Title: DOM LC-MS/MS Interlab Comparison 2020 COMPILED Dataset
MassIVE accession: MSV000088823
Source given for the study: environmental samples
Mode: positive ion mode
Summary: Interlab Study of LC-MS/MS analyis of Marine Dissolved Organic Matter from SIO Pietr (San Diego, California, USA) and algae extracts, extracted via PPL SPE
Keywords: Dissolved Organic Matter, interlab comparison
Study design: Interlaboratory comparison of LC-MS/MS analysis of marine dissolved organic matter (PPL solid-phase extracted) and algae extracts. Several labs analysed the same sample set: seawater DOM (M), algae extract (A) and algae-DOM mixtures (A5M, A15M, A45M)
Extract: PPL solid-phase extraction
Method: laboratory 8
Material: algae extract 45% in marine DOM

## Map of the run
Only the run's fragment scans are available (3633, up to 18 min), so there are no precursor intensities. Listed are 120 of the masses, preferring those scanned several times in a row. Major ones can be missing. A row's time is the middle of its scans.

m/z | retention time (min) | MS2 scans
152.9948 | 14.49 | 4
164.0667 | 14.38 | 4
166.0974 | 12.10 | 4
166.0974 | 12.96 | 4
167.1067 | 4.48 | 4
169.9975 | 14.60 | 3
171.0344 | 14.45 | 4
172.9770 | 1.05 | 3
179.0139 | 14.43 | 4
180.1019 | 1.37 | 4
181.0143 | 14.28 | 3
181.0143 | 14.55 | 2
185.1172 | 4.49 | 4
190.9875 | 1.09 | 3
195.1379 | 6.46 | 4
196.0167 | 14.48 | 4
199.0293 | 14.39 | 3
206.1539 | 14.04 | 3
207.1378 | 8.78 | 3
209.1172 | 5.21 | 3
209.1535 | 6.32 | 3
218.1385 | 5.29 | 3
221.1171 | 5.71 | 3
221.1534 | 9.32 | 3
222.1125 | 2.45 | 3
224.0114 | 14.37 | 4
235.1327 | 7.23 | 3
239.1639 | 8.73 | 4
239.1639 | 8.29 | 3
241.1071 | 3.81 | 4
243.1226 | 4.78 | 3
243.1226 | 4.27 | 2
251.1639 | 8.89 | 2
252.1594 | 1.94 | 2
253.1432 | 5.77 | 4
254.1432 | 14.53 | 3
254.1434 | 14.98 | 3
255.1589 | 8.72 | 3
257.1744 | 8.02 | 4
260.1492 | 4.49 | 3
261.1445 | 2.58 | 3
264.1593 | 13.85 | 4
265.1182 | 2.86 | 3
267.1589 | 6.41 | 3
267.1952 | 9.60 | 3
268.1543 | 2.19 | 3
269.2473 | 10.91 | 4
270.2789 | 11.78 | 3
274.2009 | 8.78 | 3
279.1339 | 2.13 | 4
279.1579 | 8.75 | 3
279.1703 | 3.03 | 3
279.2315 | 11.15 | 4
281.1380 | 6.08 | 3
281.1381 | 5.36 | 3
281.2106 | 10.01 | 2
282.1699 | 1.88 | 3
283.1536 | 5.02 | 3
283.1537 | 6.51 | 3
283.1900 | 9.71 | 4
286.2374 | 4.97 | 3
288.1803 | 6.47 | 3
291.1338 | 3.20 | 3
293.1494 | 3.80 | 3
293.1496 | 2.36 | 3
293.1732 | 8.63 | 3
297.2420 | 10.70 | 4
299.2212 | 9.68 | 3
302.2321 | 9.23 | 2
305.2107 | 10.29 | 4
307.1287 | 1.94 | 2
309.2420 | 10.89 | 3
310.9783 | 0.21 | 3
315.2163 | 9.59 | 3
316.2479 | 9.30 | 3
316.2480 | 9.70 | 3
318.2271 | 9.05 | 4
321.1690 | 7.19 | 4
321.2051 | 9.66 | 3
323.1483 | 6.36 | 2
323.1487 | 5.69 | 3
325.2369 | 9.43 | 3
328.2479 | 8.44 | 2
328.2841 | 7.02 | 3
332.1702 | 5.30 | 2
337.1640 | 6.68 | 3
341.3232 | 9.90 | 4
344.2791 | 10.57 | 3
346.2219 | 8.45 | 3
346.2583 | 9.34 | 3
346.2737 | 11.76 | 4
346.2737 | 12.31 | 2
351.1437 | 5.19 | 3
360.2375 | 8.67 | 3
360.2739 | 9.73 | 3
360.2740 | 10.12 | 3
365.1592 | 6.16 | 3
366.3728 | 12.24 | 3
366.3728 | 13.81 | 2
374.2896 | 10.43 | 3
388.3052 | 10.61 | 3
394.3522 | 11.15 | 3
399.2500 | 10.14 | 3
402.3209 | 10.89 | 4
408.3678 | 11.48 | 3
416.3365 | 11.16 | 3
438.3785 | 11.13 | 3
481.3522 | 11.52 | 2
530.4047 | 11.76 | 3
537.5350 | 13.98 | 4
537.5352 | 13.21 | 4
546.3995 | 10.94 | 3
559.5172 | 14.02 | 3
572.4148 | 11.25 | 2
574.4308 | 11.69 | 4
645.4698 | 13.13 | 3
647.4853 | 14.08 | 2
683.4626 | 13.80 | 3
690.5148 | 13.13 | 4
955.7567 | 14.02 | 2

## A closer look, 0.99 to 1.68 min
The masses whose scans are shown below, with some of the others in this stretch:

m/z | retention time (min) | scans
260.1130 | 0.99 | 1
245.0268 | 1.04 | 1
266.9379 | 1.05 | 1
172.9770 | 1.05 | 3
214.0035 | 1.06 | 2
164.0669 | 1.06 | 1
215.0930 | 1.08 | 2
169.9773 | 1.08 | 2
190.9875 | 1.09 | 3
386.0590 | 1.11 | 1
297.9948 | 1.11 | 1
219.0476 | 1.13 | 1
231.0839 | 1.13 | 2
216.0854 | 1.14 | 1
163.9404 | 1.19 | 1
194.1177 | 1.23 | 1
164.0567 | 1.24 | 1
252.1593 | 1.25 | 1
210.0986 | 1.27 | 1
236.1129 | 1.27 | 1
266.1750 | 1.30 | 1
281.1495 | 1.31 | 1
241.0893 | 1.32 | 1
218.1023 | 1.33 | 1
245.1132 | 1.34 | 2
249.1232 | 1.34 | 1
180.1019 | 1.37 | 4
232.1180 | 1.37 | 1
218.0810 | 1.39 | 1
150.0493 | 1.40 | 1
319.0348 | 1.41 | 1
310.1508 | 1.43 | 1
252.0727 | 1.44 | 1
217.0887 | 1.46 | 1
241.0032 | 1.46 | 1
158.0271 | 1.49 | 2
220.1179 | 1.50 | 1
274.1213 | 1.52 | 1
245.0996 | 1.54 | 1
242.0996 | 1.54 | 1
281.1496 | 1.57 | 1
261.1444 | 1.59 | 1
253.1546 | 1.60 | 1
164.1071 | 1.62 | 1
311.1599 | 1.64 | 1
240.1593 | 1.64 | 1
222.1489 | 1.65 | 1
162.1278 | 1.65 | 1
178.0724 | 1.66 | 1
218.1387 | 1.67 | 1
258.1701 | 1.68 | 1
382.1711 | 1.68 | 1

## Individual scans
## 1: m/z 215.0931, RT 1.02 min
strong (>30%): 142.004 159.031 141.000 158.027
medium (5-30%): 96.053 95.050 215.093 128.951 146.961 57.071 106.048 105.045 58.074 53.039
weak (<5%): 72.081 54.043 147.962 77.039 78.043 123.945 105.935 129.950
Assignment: Mass differences fit C4H8 to 159.031. Small ions: 105.045 C6H5N2+, 95.050 C6H7O+, 57.071 C4H9+, 53.039 C4H5+.

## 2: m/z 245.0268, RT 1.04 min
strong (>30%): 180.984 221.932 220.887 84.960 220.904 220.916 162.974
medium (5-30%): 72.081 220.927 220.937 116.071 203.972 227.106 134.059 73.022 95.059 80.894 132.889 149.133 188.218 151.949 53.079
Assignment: Reads as inorganic or metal-containing ion. (p = 0.65)

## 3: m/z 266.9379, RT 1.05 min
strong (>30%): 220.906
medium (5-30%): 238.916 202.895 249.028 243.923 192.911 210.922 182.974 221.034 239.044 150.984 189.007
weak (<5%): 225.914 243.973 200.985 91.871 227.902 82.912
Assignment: Reads as inorganic or metal-containing ion. (p = 0.80)

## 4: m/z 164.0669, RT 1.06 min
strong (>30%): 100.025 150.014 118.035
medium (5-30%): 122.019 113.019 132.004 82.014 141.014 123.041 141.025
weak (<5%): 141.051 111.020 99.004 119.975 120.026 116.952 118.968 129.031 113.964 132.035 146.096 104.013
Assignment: Probably not a sample metabolite as such: magnesium adduct ion, MgC6H10N3O+. (p = 0.65)

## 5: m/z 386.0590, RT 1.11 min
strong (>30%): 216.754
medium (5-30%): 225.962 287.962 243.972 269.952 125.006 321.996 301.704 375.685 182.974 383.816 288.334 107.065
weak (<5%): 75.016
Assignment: Reads as inorganic or metal-containing ion. (p = 0.65)

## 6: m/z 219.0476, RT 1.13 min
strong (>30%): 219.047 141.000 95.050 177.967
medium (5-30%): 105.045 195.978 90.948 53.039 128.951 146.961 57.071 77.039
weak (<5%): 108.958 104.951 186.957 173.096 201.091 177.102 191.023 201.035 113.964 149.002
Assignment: [M+H]+ of C12H10O2S: Diphenylsulfone, O=S(=O)(c1ccccc1)c1ccccc1, or an isomer much like it. (p = 0.93).
Structure candidates for C12H10O2S [M+H]+, most likely first: Diphenylsulfone, O=S(=O)(c1ccccc1)c1ccccc1 (45%) | not listed (55%)
Annotated peaks: m/z 53.039 C4H5+ | m/z 77.039 C6H5+ | m/z 95.050 C6H7O+ | m/z 141.000 C6H5O2S+ (loss of C6H6) | m/z 219.047 C12H11O2S+ (precursor)

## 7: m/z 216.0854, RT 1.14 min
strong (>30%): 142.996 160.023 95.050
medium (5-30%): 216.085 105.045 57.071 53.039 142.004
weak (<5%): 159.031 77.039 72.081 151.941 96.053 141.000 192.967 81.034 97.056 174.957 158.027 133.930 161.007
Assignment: Mass differences fit C4H8 to 160.023. Small ions: 105.045 C6H5N2+, 95.050 C6H7O+, 57.071 C4H9+, 53.039 C4H5+.

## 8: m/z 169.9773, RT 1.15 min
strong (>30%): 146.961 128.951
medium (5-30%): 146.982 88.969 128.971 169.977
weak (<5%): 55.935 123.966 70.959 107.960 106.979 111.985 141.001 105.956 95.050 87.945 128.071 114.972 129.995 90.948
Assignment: Reads as inorganic or metal-containing ion. (p = 0.80)

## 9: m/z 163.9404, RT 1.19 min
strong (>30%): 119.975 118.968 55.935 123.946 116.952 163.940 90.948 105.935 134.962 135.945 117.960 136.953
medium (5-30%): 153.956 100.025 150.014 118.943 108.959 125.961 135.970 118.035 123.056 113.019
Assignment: Reads as inorganic or metal-containing ion. (p = 0.80)

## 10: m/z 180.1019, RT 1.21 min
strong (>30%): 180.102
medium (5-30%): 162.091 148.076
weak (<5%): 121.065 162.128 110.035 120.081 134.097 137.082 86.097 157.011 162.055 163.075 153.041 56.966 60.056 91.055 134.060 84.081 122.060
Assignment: Likely formula C10H13NO2 ([M+H]+, ion C10H14NO2+). (p = 0.80).
Annotated peaks: m/z 84.081 C5H10N+ (loss of C5H4O2) | m/z 91.055 C7H7+ (loss of C3H7NO2) | m/z 120.081 C8H10N+ (loss of C2H4O2) | m/z 121.065 C8H9O+ (loss of C2H5NO) | m/z 122.060 C7H8NO+ (loss of C3H6O) | m/z 134.060 C8H8NO+ (loss of C2H6O) | m/z 134.097 C9H12N+ (loss of CH2O2) | m/z 148.076 C9H10NO+ (loss of CH4O) | m/z 162.091 C10H12NO+ (loss of H2O) | m/z 163.075 C10H11O2+ (loss of NH3) | m/z 180.102 C10H14NO2+ (precursor)

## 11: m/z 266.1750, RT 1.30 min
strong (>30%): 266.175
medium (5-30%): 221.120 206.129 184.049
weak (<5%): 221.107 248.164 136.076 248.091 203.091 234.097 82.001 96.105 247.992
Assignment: Tentative composition C15H24NO3+.

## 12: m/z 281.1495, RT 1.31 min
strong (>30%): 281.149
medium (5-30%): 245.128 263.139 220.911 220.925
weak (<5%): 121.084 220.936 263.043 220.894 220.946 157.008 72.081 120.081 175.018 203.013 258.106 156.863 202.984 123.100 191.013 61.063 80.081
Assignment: Composition C14H21N2O4+; not identified further. This scan alone may not settle the call.

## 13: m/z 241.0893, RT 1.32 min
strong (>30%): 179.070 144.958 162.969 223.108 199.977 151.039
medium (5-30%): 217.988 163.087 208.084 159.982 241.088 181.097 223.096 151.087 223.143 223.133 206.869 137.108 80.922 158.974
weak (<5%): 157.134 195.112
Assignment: Unknown.

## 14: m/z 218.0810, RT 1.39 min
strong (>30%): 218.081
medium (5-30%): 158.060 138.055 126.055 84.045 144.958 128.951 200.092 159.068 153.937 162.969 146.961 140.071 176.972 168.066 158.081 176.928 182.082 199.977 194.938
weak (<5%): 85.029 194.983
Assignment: Likely formula C12H11NO3 ([M+H]+, ion C12H12NO3+).

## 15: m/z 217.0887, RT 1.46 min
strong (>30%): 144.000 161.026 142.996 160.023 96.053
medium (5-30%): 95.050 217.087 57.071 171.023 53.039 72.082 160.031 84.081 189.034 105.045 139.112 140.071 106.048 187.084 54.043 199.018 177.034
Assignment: Probably not a sample metabolite as such: magnesium adduct ion, MgC4H16N3O4Na+. (p = 0.55)

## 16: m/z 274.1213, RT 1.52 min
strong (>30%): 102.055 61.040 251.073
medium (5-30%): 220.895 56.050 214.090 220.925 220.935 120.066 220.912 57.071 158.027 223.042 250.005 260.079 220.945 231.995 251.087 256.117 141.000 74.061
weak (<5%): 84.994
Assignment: Small ions: 120.066 C4H10NO3+, 102.055 C4H8NO2+, 74.061 C3H8NO+, 57.071 C4H9+, 56.050 C3H6N+.

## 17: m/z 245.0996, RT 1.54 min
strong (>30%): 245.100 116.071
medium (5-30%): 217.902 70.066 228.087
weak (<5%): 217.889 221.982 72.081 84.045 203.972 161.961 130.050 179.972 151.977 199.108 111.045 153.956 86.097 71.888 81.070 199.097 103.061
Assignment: Small ions: 116.071 C5H10NO2+, 84.045 C4H6NO+, 72.081 C4H10N+, 70.066 C4H8N+.

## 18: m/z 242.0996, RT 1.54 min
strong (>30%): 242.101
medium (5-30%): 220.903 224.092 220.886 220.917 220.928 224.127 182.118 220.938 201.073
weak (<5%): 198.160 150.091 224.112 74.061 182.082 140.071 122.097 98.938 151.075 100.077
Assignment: Tentative composition C9H17NNaO5+. This scan alone may not settle the call.

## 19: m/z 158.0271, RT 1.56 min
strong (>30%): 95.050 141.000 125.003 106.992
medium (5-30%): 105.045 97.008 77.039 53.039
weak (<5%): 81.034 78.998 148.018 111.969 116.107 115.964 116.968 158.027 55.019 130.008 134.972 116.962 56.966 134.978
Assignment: Composition C6H8NO2S+; not identified further. (p = 1.00).
Annotated peaks: m/z 53.039 C4H5+ | m/z 77.039 C6H5+ (loss of H3NO2S) | m/z 95.050 C6H7O+ (loss of HNOS) | m/z 141.000 C6H5O2S+ (loss of NH3) | m/z 158.027 C6H8NO2S+ (precursor)

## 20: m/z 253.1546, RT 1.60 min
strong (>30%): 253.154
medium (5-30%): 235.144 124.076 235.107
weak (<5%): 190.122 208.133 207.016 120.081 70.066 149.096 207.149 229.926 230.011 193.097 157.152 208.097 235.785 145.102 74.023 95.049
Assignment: Tentative composition C13H21N2O3+. (p = 0.90).
Annotated peaks: m/z 70.066 C4H8N+ | m/z 74.023 C2H4NO2+ | m/z 95.049 C6H7O+ | m/z 120.081 C8H10N+ | m/z 124.076 C7H10NO+ | m/z 145.102 C11H13+ | m/z 149.096 C10H13O+ | m/z 190.122 C12H16NO+ (loss of CH5NO2) | m/z 193.097 C10H13N2O2+ (loss of C3H8O) | m/z 207.149 C12H19N2O+ (loss of CH2O2) | m/z 208.097 C11H14NO3+ (loss of C2H7N) | m/z 208.133 C12H18NO2+ (loss of CH3NO) | m/z 235.144 C13H19N2O2+ (loss of H2O) | m/z 253.154 C13H21N2O3+ (precursor)

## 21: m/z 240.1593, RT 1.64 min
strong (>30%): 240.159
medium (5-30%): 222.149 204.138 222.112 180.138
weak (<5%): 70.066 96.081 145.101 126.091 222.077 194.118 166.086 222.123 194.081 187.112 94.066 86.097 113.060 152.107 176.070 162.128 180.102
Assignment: Composition C13H22NO3+; not identified further. (p = 0.99).
Annotated peaks: m/z 70.066 C4H8N+ | m/z 86.097 C5H12N+ | m/z 94.066 C6H8N+ | m/z 96.081 C6H10N+ | m/z 113.060 C6H9O2+ | m/z 126.091 C7H12NO+ | m/z 145.101 C11H13+ | m/z 152.107 C9H14NO+ (loss of C4H8O2) | m/z 162.128 C11H16N+ (loss of C2H6O3) | m/z 166.086 C9H12NO2+ (loss of C4H10O) | m/z 180.102 C10H14NO2+ (loss of C3H8O) | m/z 180.138 C11H18NO+ (loss of C2H4O2) | m/z 187.112 C13H15O+ (loss of 2 H2O + NH3) | m/z 194.118 C11H16NO2+ (loss of C2H6O) | m/z 204.138 C13H18NO+ (loss of 2 H2O) | m/z 222.149 C13H20NO2+ (loss of H2O) | m/z 240.159 C13H22NO3+ (precursor)

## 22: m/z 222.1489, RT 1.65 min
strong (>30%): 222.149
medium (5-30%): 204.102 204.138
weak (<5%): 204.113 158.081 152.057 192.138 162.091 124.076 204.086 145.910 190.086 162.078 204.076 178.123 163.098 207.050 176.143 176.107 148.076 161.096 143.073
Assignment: Composition C13H20NO2+; not identified further.

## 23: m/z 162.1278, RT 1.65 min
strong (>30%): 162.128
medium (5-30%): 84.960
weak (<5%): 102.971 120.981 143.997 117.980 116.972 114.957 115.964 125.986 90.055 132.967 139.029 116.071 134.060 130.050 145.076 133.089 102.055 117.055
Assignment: Unknown.

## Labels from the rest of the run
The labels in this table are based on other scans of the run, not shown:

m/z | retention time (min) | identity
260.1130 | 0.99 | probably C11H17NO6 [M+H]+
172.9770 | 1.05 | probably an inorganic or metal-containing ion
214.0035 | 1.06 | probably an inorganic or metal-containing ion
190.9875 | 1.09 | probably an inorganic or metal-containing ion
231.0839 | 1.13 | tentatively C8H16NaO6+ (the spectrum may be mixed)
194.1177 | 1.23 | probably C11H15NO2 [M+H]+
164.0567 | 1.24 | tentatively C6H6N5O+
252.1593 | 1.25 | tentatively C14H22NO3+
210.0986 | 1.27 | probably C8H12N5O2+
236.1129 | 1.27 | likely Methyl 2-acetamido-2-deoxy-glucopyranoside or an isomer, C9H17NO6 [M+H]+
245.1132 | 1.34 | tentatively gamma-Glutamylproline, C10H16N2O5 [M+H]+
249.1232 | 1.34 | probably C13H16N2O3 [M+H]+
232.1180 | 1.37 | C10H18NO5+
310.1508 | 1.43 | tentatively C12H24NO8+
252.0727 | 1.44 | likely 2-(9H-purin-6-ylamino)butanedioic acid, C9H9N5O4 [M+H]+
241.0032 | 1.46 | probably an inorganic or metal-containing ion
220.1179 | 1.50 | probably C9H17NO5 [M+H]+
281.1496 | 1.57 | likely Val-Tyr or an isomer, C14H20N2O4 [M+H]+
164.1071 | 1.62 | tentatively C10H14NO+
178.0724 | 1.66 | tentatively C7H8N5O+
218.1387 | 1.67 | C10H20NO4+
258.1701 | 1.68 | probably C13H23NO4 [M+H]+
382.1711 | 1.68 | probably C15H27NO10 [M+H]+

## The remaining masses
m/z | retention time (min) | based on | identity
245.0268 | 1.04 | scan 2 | probably an inorganic or metal-containing ion
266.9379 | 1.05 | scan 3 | probably an inorganic or metal-containing ion
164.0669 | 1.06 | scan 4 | probably a magnesium adduct ion
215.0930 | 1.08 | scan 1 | unknown
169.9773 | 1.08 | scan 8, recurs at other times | probably an inorganic or metal-containing ion (perhaps background, or a peak's tail)
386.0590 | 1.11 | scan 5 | probably an inorganic or metal-containing ion
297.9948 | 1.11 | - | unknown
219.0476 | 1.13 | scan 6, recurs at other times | Diphenylsulfone or an isomer, C12H10O2S [M+H]+, usually a lab contaminant (perhaps background, or a peak's tail)
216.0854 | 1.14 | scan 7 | unknown
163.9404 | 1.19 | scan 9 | probably an inorganic or metal-containing ion
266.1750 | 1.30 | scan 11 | tentatively C15H24NO3+
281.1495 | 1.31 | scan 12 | probably C14H21N2O4+
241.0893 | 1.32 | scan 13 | unknown
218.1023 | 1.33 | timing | probably [M+H-H2O]+ of the molecule that gives 236.1129 (likely Methyl 2-acetamido-2-deoxy-glucopyranoside or an isomer)
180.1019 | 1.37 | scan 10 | probably C10H13NO2 [M+H]+
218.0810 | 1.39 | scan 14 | probably C12H11NO3 [M+H]+
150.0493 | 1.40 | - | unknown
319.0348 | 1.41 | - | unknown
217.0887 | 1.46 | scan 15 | probably a magnesium adduct ion
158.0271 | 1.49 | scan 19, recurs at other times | C6H8NO2S+ (perhaps background, or a peak's tail)
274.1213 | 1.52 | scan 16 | unknown
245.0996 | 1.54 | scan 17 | unknown
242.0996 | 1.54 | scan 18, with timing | probably [M+Na]+ of the molecule that gives 220.1179 (C9H17NO5)
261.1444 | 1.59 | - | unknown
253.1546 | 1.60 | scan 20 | tentatively C13H21N2O3+
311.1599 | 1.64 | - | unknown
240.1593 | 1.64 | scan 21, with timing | probably [M+H-H2O]+ of the molecule that gives 258.1701 (C13H23NO4)
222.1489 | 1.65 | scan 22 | probably C13H20NO2+
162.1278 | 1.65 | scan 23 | unknown

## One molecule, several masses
- At 1.27 min, 2 masses probably come from one molecule, likely Methyl 2-acetamido-2-deoxy-glucopyranoside or an isomer (C9H17NO6): 236.1129 [M+H]+ and 218.1023 [M+H-H2O]+.
- At 1.50 min, 2 masses probably come from one molecule, C9H17NO5: 220.1179 [M+H]+ and 242.0996 [M+Na]+.
- At 1.68 min, 2 masses probably come from one molecule, C13H23NO4: 258.1701 [M+H]+ and 240.1593 [M+H-H2O]+.